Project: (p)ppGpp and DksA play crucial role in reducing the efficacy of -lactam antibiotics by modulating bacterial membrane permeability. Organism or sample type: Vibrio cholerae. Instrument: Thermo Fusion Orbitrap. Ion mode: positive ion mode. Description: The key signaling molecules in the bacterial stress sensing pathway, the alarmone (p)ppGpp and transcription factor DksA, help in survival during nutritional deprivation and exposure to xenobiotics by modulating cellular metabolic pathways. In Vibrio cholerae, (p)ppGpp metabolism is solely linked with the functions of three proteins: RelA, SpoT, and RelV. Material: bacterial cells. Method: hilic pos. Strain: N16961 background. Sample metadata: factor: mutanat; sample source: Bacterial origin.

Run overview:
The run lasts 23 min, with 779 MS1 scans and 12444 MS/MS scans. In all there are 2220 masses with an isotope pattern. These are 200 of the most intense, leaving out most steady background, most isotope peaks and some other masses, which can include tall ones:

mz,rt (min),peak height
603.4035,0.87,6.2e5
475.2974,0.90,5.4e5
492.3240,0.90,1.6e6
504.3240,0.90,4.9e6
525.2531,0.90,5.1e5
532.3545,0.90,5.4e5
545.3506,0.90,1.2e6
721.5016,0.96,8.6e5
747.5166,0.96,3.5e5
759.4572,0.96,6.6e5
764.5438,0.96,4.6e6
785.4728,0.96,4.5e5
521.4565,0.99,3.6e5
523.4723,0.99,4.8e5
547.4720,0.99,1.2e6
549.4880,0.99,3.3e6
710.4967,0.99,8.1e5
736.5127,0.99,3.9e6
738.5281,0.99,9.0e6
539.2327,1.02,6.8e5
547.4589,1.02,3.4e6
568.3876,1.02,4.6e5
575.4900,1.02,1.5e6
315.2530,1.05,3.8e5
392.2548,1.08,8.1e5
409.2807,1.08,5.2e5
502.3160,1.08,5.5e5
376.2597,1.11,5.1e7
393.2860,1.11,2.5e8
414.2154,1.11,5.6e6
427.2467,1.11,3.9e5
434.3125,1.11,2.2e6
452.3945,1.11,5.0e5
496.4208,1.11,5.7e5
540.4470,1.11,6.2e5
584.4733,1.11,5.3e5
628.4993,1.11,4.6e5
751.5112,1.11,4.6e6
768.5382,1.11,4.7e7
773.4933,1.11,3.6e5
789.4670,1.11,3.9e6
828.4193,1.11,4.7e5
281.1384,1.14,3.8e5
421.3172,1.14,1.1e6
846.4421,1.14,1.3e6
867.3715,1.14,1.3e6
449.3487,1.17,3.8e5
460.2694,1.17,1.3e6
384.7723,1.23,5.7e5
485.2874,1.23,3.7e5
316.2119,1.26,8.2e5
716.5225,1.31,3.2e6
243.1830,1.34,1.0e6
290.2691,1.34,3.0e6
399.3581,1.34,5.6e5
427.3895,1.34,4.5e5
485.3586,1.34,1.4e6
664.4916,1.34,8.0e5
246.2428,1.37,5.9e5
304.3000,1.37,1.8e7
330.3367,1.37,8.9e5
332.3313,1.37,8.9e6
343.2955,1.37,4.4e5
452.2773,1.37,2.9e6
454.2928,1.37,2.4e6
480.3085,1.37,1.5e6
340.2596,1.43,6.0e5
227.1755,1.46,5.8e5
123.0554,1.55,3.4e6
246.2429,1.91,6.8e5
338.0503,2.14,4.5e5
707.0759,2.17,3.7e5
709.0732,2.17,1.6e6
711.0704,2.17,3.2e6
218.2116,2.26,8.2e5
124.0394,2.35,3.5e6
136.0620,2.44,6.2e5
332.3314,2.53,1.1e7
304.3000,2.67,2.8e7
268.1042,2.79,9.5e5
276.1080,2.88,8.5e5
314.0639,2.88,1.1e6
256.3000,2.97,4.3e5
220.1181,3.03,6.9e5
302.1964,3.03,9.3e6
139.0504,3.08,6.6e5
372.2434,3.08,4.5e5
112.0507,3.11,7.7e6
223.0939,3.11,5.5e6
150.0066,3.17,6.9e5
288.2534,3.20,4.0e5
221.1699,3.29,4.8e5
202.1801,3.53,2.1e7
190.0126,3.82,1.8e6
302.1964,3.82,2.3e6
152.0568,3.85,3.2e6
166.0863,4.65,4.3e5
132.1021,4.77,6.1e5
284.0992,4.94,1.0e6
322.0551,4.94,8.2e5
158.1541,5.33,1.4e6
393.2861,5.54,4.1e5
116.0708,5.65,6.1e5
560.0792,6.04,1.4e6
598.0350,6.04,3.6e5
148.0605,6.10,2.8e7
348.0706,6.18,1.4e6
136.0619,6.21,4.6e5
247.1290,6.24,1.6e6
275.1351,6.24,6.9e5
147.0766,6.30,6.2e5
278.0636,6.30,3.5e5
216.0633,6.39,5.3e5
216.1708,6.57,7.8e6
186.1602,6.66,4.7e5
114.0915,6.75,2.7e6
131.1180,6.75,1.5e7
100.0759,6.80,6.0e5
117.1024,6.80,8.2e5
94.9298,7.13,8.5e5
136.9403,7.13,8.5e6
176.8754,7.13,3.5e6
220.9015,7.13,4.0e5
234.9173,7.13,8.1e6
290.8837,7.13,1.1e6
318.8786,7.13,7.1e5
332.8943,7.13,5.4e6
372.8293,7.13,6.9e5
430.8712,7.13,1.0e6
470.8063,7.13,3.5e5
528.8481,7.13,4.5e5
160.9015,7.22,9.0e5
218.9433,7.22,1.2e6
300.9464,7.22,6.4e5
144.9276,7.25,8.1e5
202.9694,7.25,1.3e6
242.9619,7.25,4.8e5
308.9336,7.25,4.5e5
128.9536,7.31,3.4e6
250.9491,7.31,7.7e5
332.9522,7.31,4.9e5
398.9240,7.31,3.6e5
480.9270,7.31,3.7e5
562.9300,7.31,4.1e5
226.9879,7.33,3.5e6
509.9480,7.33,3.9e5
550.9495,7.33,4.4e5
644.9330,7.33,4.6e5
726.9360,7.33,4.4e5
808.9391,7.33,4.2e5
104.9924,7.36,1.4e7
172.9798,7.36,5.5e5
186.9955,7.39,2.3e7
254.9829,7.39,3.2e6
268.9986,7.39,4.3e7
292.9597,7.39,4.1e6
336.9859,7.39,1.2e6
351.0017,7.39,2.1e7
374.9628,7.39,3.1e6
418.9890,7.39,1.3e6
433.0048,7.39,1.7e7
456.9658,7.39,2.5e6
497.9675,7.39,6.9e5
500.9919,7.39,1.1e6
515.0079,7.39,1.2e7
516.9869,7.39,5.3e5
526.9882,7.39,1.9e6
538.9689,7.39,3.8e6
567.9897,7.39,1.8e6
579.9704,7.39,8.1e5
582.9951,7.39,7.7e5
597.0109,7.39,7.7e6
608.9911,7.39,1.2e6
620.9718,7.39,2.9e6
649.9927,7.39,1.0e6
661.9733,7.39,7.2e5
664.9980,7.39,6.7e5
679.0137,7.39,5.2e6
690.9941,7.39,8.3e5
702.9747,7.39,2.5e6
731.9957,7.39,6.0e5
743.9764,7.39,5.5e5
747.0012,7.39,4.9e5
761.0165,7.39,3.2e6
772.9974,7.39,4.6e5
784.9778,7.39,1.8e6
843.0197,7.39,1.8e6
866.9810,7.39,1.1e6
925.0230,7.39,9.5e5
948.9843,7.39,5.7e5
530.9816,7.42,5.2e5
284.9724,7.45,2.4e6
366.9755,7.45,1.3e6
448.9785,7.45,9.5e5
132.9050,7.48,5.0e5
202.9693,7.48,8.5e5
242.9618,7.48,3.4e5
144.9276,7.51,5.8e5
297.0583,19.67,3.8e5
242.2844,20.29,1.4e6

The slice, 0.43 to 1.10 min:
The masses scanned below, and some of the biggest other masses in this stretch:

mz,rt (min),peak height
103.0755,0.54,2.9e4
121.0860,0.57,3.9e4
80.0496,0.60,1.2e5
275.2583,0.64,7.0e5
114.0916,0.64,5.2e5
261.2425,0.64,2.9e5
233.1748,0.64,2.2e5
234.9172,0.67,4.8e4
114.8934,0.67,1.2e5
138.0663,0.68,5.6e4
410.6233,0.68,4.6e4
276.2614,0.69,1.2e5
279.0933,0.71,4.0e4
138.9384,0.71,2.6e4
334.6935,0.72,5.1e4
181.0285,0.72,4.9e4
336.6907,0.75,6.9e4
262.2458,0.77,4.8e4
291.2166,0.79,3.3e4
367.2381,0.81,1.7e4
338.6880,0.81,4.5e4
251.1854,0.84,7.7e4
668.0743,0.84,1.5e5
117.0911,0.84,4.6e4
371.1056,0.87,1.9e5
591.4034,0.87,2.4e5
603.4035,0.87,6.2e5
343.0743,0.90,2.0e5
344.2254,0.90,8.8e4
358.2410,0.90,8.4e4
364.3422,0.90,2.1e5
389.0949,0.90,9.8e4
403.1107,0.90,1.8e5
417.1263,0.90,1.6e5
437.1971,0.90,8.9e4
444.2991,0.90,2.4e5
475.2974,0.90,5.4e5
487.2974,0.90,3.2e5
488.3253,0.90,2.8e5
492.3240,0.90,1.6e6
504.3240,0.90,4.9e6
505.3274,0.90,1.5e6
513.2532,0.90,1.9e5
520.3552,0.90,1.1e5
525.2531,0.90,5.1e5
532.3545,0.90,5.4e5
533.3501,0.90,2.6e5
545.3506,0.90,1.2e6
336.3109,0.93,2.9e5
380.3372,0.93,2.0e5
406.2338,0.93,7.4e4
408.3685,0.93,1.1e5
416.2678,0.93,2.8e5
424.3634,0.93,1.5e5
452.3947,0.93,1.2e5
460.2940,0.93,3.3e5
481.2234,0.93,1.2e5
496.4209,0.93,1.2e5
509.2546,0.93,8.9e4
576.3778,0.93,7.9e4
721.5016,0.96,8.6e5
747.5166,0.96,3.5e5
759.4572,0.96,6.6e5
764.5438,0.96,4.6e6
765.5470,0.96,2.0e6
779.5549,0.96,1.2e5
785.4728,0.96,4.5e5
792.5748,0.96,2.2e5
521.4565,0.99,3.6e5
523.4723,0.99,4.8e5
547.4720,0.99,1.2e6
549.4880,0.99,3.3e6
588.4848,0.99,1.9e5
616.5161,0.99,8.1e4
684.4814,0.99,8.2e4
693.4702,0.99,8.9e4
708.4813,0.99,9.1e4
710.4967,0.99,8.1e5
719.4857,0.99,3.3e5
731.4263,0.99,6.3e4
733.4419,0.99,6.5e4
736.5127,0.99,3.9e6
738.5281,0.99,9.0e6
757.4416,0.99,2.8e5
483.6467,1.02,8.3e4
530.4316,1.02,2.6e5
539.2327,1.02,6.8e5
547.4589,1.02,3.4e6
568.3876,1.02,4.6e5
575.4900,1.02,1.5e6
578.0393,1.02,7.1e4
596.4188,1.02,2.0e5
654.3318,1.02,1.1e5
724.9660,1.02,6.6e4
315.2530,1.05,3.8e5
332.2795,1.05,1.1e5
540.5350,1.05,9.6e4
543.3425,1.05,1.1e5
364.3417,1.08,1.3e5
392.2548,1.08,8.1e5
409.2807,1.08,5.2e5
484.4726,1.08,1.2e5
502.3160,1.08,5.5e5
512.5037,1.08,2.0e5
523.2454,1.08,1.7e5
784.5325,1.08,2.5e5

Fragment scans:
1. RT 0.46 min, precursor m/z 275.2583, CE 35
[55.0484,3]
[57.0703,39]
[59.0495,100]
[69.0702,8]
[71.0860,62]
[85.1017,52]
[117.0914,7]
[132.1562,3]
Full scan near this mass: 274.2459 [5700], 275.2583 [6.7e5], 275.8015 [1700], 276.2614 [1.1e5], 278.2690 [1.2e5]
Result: Likely formula C16H34O3 ([M+H]+, ion C16H35O3+).
Candidates for C16H34O3 [M+H]+, with the chance of each:
- 1-(1-decoxypropan-2-yloxy)propan-2-ol, CCCCCCCCCCOCC(C)OCC(C)O 11%
- CC(C)CCCC(C)CCOCC(C)OCC(C)O (in silico) 8%
- something else 81%
Fragment ions:
- 57.0703 C4H9+
- 59.0495 C3H7O+
- 69.0702 C5H9+
- 71.0860 C5H11+
- 85.1017 C6H13+
- 117.0914 C6H13O2+

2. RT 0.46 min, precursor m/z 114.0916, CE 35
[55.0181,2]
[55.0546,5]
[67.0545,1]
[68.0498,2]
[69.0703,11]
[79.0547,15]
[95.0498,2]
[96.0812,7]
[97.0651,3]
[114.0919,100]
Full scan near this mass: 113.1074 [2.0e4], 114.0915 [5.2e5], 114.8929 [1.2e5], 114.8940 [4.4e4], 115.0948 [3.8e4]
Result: Composition C6H12NO+; not identified further.
Fragment ions:
- 55.0181 C3H3O+ loss of C3H9N
- 55.0546 C4H7+ loss of C2H5NO
- 67.0545 C5H7+ loss of CH5NO
- 68.0498 C4H6N+ loss of C2H6O
- 69.0703 C5H9+ loss of CH3NO
- 79.0547 C6H7+ loss of H2O + NH3
- 96.0812 C6H10N+ loss of H2O
- 97.0651 C6H9O+ loss of NH3
- 114.0919 C6H12NO+ precursor

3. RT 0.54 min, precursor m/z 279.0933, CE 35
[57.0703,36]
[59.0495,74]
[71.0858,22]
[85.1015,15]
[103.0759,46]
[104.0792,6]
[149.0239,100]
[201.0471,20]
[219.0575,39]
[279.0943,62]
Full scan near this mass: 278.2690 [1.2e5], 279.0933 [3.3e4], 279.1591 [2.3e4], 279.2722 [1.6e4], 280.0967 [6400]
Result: Best ion formula, uncertain: C18H16OP+. The spectrum may be mixed.

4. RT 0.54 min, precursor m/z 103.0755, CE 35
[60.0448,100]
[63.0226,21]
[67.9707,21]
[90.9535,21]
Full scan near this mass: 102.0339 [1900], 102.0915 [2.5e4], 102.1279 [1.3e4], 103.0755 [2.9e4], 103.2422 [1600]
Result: Likely formula C5H10O2 ([M+H]+, ion C5H11O2+). Some main peaks are unassigned, so the spectrum may be mixed.

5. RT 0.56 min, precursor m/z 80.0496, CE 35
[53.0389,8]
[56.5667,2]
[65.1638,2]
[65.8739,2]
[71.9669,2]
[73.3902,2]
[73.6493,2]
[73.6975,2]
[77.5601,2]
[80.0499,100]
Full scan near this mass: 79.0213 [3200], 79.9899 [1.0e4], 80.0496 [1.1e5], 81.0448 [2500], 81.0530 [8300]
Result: Composition C5H6N+; not identified further. A better scan would help confirm this.

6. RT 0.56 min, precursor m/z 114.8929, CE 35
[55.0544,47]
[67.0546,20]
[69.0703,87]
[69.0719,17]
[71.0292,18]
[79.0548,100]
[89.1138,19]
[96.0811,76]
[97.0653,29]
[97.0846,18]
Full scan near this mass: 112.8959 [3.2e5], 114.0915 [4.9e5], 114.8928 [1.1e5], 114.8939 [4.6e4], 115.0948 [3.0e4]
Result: No formula scored well. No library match.

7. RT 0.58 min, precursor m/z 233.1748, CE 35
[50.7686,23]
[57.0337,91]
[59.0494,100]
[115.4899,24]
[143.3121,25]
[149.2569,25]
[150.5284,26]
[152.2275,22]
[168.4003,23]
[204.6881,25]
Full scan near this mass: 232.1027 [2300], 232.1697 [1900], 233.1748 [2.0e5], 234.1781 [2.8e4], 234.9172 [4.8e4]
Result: Composition C12H25O4+; not identified further. Some main peaks are unassigned, so the spectrum may be mixed.

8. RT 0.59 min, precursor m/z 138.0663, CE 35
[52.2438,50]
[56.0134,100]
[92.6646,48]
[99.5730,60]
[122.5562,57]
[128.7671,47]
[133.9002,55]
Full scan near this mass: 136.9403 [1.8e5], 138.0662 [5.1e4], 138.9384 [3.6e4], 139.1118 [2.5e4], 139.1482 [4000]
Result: Composition C6H8N3O+; not identified further. A better scan would help confirm this. Some main peaks are unassigned, so the spectrum may be mixed.

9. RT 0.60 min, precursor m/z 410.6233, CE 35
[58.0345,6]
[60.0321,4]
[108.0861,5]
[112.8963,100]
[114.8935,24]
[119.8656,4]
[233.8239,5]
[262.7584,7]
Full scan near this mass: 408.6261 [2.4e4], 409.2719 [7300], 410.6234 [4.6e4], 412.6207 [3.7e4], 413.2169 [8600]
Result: Reads as inorganic or metal-containing ion. A better scan would help confirm this.

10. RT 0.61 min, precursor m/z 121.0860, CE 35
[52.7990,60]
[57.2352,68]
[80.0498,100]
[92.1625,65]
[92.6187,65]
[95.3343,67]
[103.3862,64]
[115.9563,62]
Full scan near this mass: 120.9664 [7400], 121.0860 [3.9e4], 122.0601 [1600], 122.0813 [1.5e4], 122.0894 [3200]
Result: Best ion formula, uncertain: C5H13O3+. A better scan would help confirm this. Some main peaks are unassigned, so the spectrum may be mixed.

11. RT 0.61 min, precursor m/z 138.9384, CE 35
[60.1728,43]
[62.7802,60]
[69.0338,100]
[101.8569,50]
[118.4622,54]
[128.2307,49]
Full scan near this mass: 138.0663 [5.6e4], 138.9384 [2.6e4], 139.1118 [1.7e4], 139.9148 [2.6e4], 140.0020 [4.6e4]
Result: Best ion formula, uncertain: C4HClNaS+. A better scan would help confirm this. Some main peaks are unassigned, so the spectrum may be mixed. The spectrum may be mixed.

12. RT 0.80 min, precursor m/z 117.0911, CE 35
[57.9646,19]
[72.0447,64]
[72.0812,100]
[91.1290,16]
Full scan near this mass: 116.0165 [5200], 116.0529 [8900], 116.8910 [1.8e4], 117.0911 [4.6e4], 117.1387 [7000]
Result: Best ion formula, uncertain: C6H13O2+. Possibly formed in the source. Some main peaks are unassigned, so the spectrum may be mixed.

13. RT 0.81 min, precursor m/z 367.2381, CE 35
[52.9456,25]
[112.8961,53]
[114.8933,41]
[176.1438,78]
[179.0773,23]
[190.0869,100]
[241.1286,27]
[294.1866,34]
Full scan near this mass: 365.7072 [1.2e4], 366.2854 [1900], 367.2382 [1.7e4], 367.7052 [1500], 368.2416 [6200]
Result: [M+H]+ of C23H30N2O2; probably 2-Benzyl-2-dimethylamino-1-(4-morpholinophenyl)-1-butanone, CCC(Cc1ccccc1)(C(=O)c1ccc(N2CCOCC2)cc1)N(C)C or a near isomer. Likely class: Oxazinanes.
Candidates for C23H30N2O2 [M+H]+, with the chance of each:
- 2-Benzyl-2-dimethylamino-1-(4-morpholinophenyl)-1-butanone, CCC(Cc1ccccc1)(C(=O)c1ccc(N2CCOCC2)cc1)N(C)C 49%
- something else 51%
Fragment ions:
- 176.1438 C12H18N+
- 190.0869 C11H12NO2+
- 294.1866 C20H24NO+ loss of C3H7NO

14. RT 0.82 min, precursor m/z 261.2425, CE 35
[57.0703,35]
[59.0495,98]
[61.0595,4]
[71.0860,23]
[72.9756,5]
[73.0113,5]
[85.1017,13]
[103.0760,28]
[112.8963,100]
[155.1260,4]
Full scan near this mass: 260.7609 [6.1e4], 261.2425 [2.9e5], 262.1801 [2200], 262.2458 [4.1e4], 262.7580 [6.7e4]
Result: Likely formula C15H32O3 ([M+H]+, ion C15H33O3+). Likely class: Organooxygen compounds.
Candidates for C15H32O3 [M+H]+, with the chance of each:
- 1-[2-(2-methoxyethoxy)ethoxy]decane, CCCCCCCCCCOCCOCCOC 45%
- something else 55%
Fragment ions:
- 57.0703 C4H9+
- 59.0495 C3H7O+
- 71.0860 C5H11+
- 85.1017 C6H13+
- 103.0760 C5H11O2+

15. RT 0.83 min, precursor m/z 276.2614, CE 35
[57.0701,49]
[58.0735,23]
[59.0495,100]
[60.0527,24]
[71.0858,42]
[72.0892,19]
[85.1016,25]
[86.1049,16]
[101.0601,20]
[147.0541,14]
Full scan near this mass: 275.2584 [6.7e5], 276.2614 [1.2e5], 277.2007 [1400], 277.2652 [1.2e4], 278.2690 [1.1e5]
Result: Likely formula C16H34O3 ([M+H]+, ion C16H35O3+). What was isolated is the M+1 isotope of that ion.

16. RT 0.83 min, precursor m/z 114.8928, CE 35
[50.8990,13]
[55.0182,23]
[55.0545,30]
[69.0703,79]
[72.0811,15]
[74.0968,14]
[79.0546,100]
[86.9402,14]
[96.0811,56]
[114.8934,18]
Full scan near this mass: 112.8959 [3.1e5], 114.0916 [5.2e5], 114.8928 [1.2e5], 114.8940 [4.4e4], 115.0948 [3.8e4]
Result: No formula scored well. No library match.

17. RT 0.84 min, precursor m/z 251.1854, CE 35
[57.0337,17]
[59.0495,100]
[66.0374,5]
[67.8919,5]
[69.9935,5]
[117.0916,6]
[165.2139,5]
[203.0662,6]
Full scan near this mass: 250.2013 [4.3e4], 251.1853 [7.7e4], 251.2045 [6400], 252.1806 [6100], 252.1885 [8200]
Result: [M+H]+ of C12H26O5; a weak lead is Tetrapropylene glycol, CC(O)COC(C)COC(C)COC(C)CO or something close to it. Likely class: Organooxygen compounds.
Candidates for C12H26O5 [M+H]+, with the chance of each:
- Tetrapropylene glycol, CC(O)COC(C)COC(C)COC(C)CO 32%
- CC(O)COCC(C)OC(C)COCC(C)O 7%
- 1-[2-[2-(2-hydroxypropoxy)propoxy]propoxy]propan-2-ol, CC(O)COCC(C)OCC(C)OCC(C)O 6%
- 3-[3-[3-(3-hydroxypropoxy)propoxy]propoxy]propan-1-ol, OCCCOCCCOCCCOCCCO 4%
- something else 51%
Fragment ions:
- 57.0337 C3H5O+
- 59.0495 C3H7O+
- 117.0916 C6H13O2+

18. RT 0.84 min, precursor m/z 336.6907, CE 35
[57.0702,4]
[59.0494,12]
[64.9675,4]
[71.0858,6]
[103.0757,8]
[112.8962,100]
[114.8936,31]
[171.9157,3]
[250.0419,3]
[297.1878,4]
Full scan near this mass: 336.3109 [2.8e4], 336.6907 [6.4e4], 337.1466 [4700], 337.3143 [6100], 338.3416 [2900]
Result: Reads as inorganic or metal-containing ion.

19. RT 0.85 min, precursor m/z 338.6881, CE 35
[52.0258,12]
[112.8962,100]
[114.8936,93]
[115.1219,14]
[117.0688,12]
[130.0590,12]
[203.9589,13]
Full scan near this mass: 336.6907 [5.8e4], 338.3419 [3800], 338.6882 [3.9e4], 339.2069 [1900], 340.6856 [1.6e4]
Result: Reads as inorganic or metal-containing ion.

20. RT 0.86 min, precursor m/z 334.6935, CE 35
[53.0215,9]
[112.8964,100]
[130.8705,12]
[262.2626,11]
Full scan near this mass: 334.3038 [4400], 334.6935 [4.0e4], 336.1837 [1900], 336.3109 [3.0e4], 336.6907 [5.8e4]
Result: Reads as inorganic or metal-containing ion.

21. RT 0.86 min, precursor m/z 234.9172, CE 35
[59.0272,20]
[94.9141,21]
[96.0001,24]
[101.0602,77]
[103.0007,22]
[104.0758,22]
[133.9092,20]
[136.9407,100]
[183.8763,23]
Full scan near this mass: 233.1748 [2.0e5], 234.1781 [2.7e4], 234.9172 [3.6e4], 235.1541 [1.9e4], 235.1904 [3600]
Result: Neutral losses: H3PO4 to 136.9407. No formula scored well. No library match. The spectrum may be mixed.

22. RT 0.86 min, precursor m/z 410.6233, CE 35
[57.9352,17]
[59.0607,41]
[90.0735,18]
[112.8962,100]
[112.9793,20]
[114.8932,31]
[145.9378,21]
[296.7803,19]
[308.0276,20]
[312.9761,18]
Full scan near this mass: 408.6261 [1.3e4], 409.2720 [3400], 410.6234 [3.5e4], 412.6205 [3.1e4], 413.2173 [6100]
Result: Reads as inorganic or metal-containing ion.

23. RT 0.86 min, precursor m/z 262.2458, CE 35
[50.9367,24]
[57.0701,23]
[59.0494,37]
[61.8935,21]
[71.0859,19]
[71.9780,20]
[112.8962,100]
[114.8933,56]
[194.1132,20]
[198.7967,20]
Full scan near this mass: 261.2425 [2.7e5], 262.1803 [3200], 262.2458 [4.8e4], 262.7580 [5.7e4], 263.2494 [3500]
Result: Composition C15H33O3+; not identified further. What was isolated is the M+1 isotope of that ion. The spectrum may be mixed.

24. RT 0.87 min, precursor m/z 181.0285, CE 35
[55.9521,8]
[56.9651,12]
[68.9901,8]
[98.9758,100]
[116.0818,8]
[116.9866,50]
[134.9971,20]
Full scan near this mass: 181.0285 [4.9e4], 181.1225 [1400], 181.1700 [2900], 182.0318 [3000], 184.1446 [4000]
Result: Reads as inorganic or metal-containing ion.

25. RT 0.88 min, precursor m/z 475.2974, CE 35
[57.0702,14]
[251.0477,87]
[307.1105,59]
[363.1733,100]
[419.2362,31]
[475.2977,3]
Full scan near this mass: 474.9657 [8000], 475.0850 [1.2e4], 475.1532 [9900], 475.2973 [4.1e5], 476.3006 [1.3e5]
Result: Composition C28H44O4P+; not identified further. Likely class: Organic phosphoric acids and derivatives.
Fragment ions:
- 57.0702 C4H9+
- 251.0477 C12H12O4P+
- 307.1105 C16H20O4P+
- 363.1733 C20H28O4P+
- 419.2362 C24H36O4P+ loss of C4H8
- 475.2977 C28H44O4P+ precursor

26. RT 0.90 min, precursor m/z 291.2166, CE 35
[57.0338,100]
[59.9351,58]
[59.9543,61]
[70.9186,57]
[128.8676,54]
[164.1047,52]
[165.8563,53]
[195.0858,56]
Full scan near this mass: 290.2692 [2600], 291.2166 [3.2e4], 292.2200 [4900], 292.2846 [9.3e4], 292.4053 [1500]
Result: Best ion formula, uncertain: C15H31O5+. Some main peaks are unassigned, so the spectrum may be mixed.

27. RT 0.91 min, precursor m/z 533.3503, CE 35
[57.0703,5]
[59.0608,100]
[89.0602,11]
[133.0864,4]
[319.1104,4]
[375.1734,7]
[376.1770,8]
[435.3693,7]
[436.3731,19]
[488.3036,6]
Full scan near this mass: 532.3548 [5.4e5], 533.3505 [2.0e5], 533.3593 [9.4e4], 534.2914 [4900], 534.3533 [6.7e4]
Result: Composition C30H50N2O4P+; not identified further. This ion alone may not settle the call.
Fragment ions:
- 57.0703 C4H9+
- 59.0608 C2H7N2+
- 375.1734 C21H28O4P+

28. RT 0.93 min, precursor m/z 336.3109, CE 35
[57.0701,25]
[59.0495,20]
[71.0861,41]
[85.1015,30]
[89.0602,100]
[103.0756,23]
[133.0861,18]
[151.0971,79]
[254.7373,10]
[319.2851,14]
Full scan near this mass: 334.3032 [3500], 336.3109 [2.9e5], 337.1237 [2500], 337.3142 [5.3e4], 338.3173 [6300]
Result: [M+NH4]+ of C18H38O4; probably Triethylene Glycol Monododecyl Ether, CCCCCCCCCCCCOCCOCCOCCO or a near isomer. Likely class: Organooxygen compounds.
Fragment ions:
- 57.0701 C4H9+
- 59.0495 C3H7O+
- 71.0861 C5H11+
- 85.1015 C6H13+
- 103.0756 C5H11O2+
- 151.0971 C6H15O4+
- 319.2851 C18H39O4+ loss of NH3

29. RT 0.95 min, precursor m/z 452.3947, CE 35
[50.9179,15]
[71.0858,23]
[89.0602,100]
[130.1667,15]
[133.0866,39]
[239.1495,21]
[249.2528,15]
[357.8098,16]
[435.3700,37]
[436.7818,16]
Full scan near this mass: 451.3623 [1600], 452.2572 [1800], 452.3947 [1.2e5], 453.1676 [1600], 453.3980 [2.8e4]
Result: [M+NH4]+ of C24H50O6; a weak lead is CCCCCCCCCCCCCCOCCOCCOCCOCCOCCO or something close to it.
Candidates for C24H50O6 [M+NH4]+, with the chance of each:
- CCCCCCCCCCCCCCOCCOCCOCCOCCOCCO 21%
- something else 79%
Fragment ions:
- 71.0858 C5H11+
- 239.1495 C10H23O6+
- 435.3700 C24H51O6+ loss of NH3

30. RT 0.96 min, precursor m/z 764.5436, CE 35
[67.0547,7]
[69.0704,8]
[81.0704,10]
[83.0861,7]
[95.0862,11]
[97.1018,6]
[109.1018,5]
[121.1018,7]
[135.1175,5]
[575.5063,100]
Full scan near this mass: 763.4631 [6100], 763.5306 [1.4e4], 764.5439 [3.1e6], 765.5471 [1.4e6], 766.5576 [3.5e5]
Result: Lipid: PG 34:2 (C40H75O10P, [M+NH4]+).
Fragment ions:
- 67.0547 C5H7+
- 69.0704 C5H9+
- 81.0704 C6H9+
- 83.0861 C6H11+
- 95.0862 C7H11+
- 97.1018 C7H13+
- 109.1018 C8H13+
- 121.1018 C9H13+
- 135.1175 C10H15+
- 575.5063 C37H67O4+

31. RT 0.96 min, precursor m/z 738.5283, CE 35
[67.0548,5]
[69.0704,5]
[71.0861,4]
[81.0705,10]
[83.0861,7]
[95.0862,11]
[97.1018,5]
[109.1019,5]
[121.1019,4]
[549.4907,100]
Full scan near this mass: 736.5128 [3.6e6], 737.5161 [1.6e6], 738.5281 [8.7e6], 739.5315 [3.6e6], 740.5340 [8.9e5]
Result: Lipid: PG 32:1 (C38H73O10P, [M+NH4]+).
Fragment ions:
- 67.0548 C5H7+
- 69.0704 C5H9+
- 71.0861 C5H11+
- 81.0705 C6H9+
- 83.0861 C6H11+
- 95.0862 C7H11+
- 97.1018 C7H13+
- 109.1019 C8H13+
- 121.1019 C9H13+
- 549.4907 C35H65O4+

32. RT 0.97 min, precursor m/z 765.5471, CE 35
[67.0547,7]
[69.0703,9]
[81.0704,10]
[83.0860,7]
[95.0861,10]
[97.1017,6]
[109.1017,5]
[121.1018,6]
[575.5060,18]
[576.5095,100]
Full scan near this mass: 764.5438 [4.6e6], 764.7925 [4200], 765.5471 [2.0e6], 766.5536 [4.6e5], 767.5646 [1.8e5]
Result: Best ion formula, uncertain: C40H79NO10P+. What was isolated is the M+1 isotope of that ion.

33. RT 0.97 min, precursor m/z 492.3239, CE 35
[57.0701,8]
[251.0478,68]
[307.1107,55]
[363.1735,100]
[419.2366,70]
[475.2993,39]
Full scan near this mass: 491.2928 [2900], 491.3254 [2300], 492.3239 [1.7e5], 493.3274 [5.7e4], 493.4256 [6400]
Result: Comes out with scan 25, and the two masses fit one molecule, C28H43O4P, as [M+H]+ there and [M+NH4]+ here. Tentatively bis(2,4-ditert-butylphenyl) hydrogen phosphate, CC(C)(C)c1ccc(OP(=O)(O)Oc2ccc(C(C)(C)C)cc2C(C)(C)C)c(C(C)(C)C)c1 (C28H43O4P, [M+NH4]+). Likely class: Organic phosphoric acids and derivatives.
Candidates for C28H43O4P [M+NH4]+, with the chance of each:
- bis(2,4-ditert-butylphenyl) hydrogen phosphate, CC(C)(C)c1ccc(OP(=O)(O)Oc2ccc(C(C)(C)C)cc2C(C)(C)C)c(C(C)(C)C)c1 64%
- bis(2,6-ditert-butylphenyl) hydrogen phosphate, CC(C)(C)c1cccc(C(C)(C)C)c1OP(=O)(O)Oc1c(C(C)(C)C)cccc1C(C)(C)C 4%
- bis(3,5-ditert-butylphenyl) hydrogen phosphate, CC(C)(C)c1cc(OP(=O)(O)Oc2cc(C(C)(C)C)cc(C(C)(C)C)c2)cc(C(C)(C)C)c1 3%
- something else 29%
Fragment ions:
- 57.0701 C4H9+
- 251.0478 C12H12O4P+
- 307.1107 C16H20O4P+
- 363.1735 C20H28O4P+
- 419.2366 C24H36O4P+ loss of C4H11N
- 475.2993 C28H44O4P+ loss of NH3

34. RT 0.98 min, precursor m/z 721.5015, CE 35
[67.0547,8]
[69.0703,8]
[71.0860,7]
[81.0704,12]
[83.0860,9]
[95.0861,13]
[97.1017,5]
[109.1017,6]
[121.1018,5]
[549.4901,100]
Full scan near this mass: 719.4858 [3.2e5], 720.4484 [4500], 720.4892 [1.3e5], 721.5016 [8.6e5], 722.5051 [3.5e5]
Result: Comes out with scan 31, and together they fit one molecule, C38H73O10P, as [M+NH4]+ there and [M+H]+ here. So this ion is probably C38H74O10P+.
Fragment ions:
- 67.0547 C5H7+
- 69.0703 C5H9+
- 71.0860 C5H11+
- 81.0704 C6H9+
- 83.0860 C6H11+
- 95.0861 C7H11+
- 97.1017 C7H13+
- 109.1017 C8H13+
- 121.1018 C9H13+
- 549.4901 C35H65O4+

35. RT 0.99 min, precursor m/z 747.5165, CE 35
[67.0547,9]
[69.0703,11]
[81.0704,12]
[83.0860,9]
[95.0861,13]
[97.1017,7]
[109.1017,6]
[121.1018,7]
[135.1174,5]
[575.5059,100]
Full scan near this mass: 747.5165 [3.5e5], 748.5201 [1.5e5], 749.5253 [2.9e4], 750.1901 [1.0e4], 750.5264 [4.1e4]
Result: Elutes with scan 30, and the two masses fit one molecule, C40H75O10P, as [M+NH4]+ there and [M+H]+ here. That would make the ion C40H76O10P+.
Fragment ions:
- 67.0547 C5H7+
- 69.0703 C5H9+
- 81.0704 C6H9+
- 83.0860 C6H11+
- 95.0861 C7H11+
- 97.1017 C7H13+
- 109.1017 C8H13+
- 121.1018 C9H13+
- 135.1174 C10H15+
- 575.5059 C37H67O4+

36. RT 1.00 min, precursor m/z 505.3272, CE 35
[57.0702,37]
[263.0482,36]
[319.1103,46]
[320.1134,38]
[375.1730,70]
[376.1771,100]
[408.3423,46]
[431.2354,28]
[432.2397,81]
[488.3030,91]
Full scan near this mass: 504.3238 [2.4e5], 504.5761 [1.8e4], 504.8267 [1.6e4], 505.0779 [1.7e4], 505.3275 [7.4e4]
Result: Best ion formula, uncertain: C29H47NO4P+. What was isolated is the M+1 isotope of that ion.

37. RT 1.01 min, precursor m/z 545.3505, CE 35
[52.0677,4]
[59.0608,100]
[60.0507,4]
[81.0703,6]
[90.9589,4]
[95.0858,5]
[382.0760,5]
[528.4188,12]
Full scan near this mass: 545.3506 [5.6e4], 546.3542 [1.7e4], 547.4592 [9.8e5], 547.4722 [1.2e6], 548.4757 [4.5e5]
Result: Best ion formula, uncertain: C31H50N2O4P+. This ion alone may not settle the call.
Fragment ions:
- 59.0608 C2H7N2+
- 81.0703 C6H9+
- 90.9589 CO3P+
- 95.0858 C7H11+

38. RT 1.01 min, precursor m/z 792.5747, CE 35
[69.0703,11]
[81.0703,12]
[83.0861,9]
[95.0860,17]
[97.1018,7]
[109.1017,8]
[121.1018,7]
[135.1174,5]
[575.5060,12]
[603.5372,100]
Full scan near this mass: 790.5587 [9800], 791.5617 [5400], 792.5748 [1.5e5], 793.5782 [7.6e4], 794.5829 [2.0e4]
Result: Level 3: PG 36:2 | C42H79O10P | [M+NH4]+.
Fragment ions:
- 69.0703 C5H9+
- 81.0703 C6H9+
- 83.0861 C6H11+
- 95.0860 C7H11+
- 97.1018 C7H13+
- 109.1017 C8H13+
- 121.1018 C9H13+
- 135.1174 C10H15+
- 575.5060 C37H67O4+
- 603.5372 C39H71O4+

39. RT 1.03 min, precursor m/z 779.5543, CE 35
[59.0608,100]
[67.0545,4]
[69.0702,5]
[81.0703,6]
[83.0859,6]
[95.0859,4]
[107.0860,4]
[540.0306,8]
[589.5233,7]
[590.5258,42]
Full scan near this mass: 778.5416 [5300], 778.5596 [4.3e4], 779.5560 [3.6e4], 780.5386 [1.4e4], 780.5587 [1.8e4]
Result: Composition C40H80N2O10P+; not identified further. This ion alone may not settle the call.
Fragment ions:
- 59.0608 C2H7N2+
- 67.0545 C5H7+
- 69.0702 C5H9+
- 81.0703 C6H9+
- 83.0859 C6H11+
- 95.0859 C7H11+

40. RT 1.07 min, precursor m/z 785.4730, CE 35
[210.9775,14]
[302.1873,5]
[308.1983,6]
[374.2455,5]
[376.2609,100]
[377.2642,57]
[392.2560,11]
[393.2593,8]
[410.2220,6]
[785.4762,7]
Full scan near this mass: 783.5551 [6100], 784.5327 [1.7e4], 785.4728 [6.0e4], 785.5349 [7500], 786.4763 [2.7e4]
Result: Appears at about the same time as scan 30, and together they fit one molecule, C40H75O10P, as [M+NH4]+ there and [M+K]+ here. The ion is then C40H75KO10P+.

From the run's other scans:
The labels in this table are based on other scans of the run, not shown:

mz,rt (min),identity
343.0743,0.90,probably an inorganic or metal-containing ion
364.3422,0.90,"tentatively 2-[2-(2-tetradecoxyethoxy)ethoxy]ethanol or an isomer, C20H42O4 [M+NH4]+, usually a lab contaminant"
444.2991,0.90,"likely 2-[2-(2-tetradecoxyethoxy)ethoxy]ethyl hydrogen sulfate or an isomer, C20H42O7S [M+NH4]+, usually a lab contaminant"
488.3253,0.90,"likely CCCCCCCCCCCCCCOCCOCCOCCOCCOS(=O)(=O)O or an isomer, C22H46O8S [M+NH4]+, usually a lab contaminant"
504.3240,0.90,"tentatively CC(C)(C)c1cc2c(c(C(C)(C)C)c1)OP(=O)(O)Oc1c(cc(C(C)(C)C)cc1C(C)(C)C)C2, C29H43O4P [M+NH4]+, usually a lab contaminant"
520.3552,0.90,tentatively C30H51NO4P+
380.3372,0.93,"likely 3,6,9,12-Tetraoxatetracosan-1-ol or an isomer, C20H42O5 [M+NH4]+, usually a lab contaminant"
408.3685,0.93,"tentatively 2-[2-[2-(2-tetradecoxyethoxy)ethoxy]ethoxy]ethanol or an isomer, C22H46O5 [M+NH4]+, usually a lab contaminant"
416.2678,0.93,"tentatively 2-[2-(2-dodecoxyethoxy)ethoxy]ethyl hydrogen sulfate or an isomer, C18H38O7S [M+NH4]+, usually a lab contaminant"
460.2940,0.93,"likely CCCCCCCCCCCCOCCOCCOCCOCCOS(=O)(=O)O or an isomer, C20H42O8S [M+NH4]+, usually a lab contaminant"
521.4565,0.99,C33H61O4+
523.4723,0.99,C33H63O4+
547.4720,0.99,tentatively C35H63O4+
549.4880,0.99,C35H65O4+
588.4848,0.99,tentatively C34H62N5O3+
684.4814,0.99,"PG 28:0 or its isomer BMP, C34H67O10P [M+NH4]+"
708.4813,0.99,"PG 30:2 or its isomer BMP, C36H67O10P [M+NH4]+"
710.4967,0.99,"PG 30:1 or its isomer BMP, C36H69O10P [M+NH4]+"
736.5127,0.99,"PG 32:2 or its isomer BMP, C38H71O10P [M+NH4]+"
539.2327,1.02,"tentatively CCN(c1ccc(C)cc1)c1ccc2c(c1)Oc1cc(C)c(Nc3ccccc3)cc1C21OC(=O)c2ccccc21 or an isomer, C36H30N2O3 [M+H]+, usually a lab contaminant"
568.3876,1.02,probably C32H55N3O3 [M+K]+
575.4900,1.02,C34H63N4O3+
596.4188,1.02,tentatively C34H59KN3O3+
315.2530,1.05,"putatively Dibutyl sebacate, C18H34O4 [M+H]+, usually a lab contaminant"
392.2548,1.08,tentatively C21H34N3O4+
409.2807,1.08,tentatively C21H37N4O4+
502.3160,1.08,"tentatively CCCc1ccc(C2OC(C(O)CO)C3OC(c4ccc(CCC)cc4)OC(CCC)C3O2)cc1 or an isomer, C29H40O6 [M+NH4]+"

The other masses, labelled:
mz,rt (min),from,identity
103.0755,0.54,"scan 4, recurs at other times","probably C5H10O2 [M+H]+ (the spectrum may be mixed) (perhaps background, or a peak's tail)"
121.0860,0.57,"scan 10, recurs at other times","tentatively C5H13O3+ (the spectrum may be mixed) (perhaps background, or a peak's tail)"
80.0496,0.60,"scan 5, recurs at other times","probably C5H6N+ (perhaps background, or a peak's tail)"
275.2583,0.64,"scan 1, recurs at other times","probably C16H34O3 [M+H]+ (perhaps background, or a peak's tail)"
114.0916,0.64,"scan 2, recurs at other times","C6H12NO+ (perhaps background, or a peak's tail)"
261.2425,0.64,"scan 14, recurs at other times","probably C15H32O3 [M+H]+ (perhaps background, or a peak's tail)"
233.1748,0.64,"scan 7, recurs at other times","probably C12H25O4+ (the spectrum may be mixed) (perhaps background, or a peak's tail)"
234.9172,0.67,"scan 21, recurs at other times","not assigned (perhaps background, or a peak's tail)"
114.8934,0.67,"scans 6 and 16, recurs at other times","not assigned (perhaps background, or a peak's tail)"
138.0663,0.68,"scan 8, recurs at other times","probably C6H8N3O+ (the spectrum may be mixed) (perhaps background, or a peak's tail)"
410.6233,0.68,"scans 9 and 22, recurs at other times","probably an inorganic or metal-containing ion (perhaps background, or a peak's tail)"
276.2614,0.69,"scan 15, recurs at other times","perhaps an isotope peak of C16H35O3+ (perhaps background, or a peak's tail)"
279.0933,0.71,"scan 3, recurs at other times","tentatively C18H16OP+ (the spectrum may be mixed) (perhaps background, or a peak's tail)"
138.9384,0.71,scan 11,tentatively C4HClNaS+ (the spectrum may be mixed)
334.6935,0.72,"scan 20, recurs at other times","probably an inorganic or metal-containing ion (perhaps background, or a peak's tail)"
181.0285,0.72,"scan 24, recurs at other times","probably an inorganic or metal-containing ion (perhaps background, or a peak's tail)"
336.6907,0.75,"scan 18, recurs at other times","probably an inorganic or metal-containing ion (perhaps background, or a peak's tail)"
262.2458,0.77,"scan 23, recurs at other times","perhaps an isotope peak of C15H33O3+ (perhaps background, or a peak's tail)"
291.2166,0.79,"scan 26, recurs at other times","tentatively C15H31O5+ (the spectrum may be mixed) (perhaps background, or a peak's tail)"
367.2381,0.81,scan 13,"likely 2-Benzyl-2-dimethylamino-1-(4-morpholinophenyl)-1-butanone or an isomer, C23H30N2O2 [M+H]+, usually a lab contaminant"
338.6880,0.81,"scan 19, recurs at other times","probably an inorganic or metal-containing ion (perhaps background, or a peak's tail)"
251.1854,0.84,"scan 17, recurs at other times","tentatively Tetrapropylene glycol or an isomer, C12H26O5 [M+H]+, usually a lab contaminant (perhaps background, or a peak's tail)"
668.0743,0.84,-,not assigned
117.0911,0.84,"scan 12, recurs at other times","tentatively C6H13O2+ (the spectrum may be mixed) (perhaps background, or a peak's tail)"
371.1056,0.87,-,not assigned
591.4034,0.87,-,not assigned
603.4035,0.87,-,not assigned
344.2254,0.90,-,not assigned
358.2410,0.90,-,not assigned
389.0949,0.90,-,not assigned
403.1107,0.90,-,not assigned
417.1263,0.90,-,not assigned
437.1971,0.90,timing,"probably [M+K]+ of the molecule that gives 416.2678 (C18H38O7S), usually a lab contaminant"
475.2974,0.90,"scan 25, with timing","probably [M+H]+ of the molecule that gives 492.3240 (C28H43O4P), usually a lab contaminant"
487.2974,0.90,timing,"probably [M+H]+ of the molecule that gives 504.3240 (C29H43O4P), usually a lab contaminant"
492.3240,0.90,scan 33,"tentatively bis(2,4-ditert-butylphenyl) hydrogen phosphate, C28H43O4P [M+NH4]+, usually a lab contaminant"
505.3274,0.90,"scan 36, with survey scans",probably an isotope peak of 504.3240
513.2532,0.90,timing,"probably [M+K]+ of the molecule that gives 492.3240 (C28H43O4P), usually a lab contaminant"
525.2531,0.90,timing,"probably [M+K]+ of the molecule that gives 504.3240 (C29H43O4P), usually a lab contaminant"
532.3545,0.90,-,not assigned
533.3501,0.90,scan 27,probably C30H50N2O4P+
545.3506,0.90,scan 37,tentatively C31H50N2O4P+
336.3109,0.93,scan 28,"likely Triethylene Glycol Monododecyl Ether or an isomer, C18H38O4 [M+NH4]+, usually a lab contaminant"
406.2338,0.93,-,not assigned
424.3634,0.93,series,"probably an ethoxylated polymer, one of a series with steps of C2H4O"
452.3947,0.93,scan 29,"tentatively CCCCCCCCCCCCCCOCCOCCOCCOCCOCCO or an isomer, C24H50O6 [M+NH4]+, usually a lab contaminant"
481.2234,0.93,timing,"probably [M+K]+ of the molecule that gives 460.2940 (likely CCCCCCCCCCCCOCCOCCOCCOCCOS(=O)(=O)O or an isomer), usually a lab contaminant"
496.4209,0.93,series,"probably an ethoxylated polymer, one of a series with steps of C2H4O"
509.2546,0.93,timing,"probably [M+K]+ of the molecule that gives 488.3253 (likely CCCCCCCCCCCCCCOCCOCCOCCOCCOS(=O)(=O)O or an isomer), usually a lab contaminant"
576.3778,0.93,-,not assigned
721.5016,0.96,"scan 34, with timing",probably [M+H]+ of the molecule that gives 738.5281 (PG 32:1 or its isomer BMP)
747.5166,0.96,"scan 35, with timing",probably [M+H]+ of the molecule that gives 764.5438 (PG 34:2 or its isomer BMP)
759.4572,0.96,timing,probably [M+K]+ of the molecule that gives 738.5281 (PG 32:1 or its isomer BMP)
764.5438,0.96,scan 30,"PG 34:2 or its isomer BMP, C40H75O10P [M+NH4]+"
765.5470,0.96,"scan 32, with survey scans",probably an isotope peak of 764.5438
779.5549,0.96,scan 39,probably C40H80N2O10P+
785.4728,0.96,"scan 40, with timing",probably [M+K]+ of the molecule that gives 764.5438 (PG 34:2 or its isomer BMP)
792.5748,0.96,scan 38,"PG 36:2 or its isomer BMP, C42H79O10P [M+NH4]+"
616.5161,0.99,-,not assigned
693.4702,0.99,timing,probably [M+H]+ of the molecule that gives 710.4967 (PG 30:1 or its isomer BMP)
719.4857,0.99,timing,probably [M+H]+ of the molecule that gives 736.5127 (PG 32:2 or its isomer BMP)
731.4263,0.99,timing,probably [M+K]+ of the molecule that gives 710.4967 (PG 30:1 or its isomer BMP)
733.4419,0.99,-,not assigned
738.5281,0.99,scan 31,"PG 32:1 or its isomer BMP, C38H73O10P [M+NH4]+"
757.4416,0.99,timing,probably [M+K]+ of the molecule that gives 736.5127 (PG 32:2 or its isomer BMP)
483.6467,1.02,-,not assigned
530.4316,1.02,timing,probably [M+H]+ of the molecule that gives 568.3876 (C32H55N3O3)
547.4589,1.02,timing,probably [M+NH4]+ of the molecule that gives 568.3876 (C32H55N3O3)
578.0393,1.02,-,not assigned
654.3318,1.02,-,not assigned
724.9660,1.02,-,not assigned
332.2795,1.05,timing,"probably [M+NH4]+ of the molecule that gives 315.2530 (putatively Dibutyl sebacate), usually a lab contaminant"
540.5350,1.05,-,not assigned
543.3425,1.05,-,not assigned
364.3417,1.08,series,"probably an ethoxylated polymer, one of a series with steps of C2H4O"
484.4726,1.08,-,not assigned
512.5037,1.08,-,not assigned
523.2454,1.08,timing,probably [M+K]+ of the molecule that gives 502.3160 (C29H40O6)
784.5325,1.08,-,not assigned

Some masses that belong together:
- At 0.90 min, 2 masses probably come from one molecule, likely CCCCCCCCCCCCCCOCCOCCOCCOCCOS(=O)(=O)O or an isomer (C22H46O8S), usually a lab contaminant: 488.3253 [M+NH4]+ and 509.2546 [M+K]+.
- At 0.90 min, 3 masses probably come from one molecule, tentatively bis(2,4-ditert-butylphenyl) hydrogen phosphate (C28H43O4P), usually a lab contaminant: 492.3240 [M+NH4]+, 475.2974 [M+H]+ and 513.2532 [M+K]+.
- At 0.90 min, 3 masses probably come from one molecule, tentatively CC(C)(C)c1cc2c(c(C(C)(C)C)c1)OP(=O)(O)Oc1c(cc(C(C)(C)C)cc1C(C)(C)C)C2 (C29H43O4P), usually a lab contaminant: 504.3240 [M+NH4]+, 487.2974 [M+H]+ and 525.2531 [M+K]+.
- At 0.93 min, 2 masses probably come from one molecule, likely CCCCCCCCCCCCOCCOCCOCCOCCOS(=O)(=O)O or an isomer (C20H42O8S), usually a lab contaminant: 460.2940 [M+NH4]+ and 481.2234 [M+K]+.
- At 0.93 min, 2 masses probably come from one molecule, tentatively 2-[2-(2-dodecoxyethoxy)ethoxy]ethyl hydrogen sulfate or an isomer (C18H38O7S), usually a lab contaminant: 416.2678 [M+NH4]+ and 437.1971 [M+K]+.
- At 0.96 min, 3 masses probably come from one molecule, PG 34:2 or its isomer BMP (C40H75O10P): 764.5438 [M+NH4]+, 747.5166 [M+H]+ and 785.4728 [M+K]+.
- At 0.99 min, 3 masses probably come from one molecule, PG 32:1 or its isomer BMP (C38H73O10P): 738.5281 [M+NH4]+, 721.5016 [M+H]+ and 759.4572 [M+K]+.
- At 0.99 min, 3 masses probably come from one molecule, PG 32:2 or its isomer BMP (C38H71O10P): 736.5127 [M+NH4]+, 719.4857 [M+H]+ and 757.4416 [M+K]+.
- At 0.99 min, 3 masses probably come from one molecule, PG 30:1 or its isomer BMP (C36H69O10P): 710.4967 [M+NH4]+, 693.4702 [M+H]+ and 731.4263 [M+K]+.
- At 1.02 min, 3 masses probably come from one molecule, C32H55N3O3: 568.3876 [M+K]+, 530.4316 [M+H]+ and 547.4589 [M+NH4]+.
- At 1.05 min, 2 masses probably come from one molecule, putatively Dibutyl sebacate (C18H34O4), usually a lab contaminant: 315.2530 [M+H]+ and 332.2795 [M+NH4]+.
- At 1.08 min, 2 masses probably come from one molecule, tentatively CCCc1ccc(C2OC(C(O)CO)C3OC(c4ccc(CCC)cc4)OC(CCC)C3O2)cc1 or an isomer (C29H40O6): 502.3160 [M+NH4]+ and 523.2454 [M+K]+.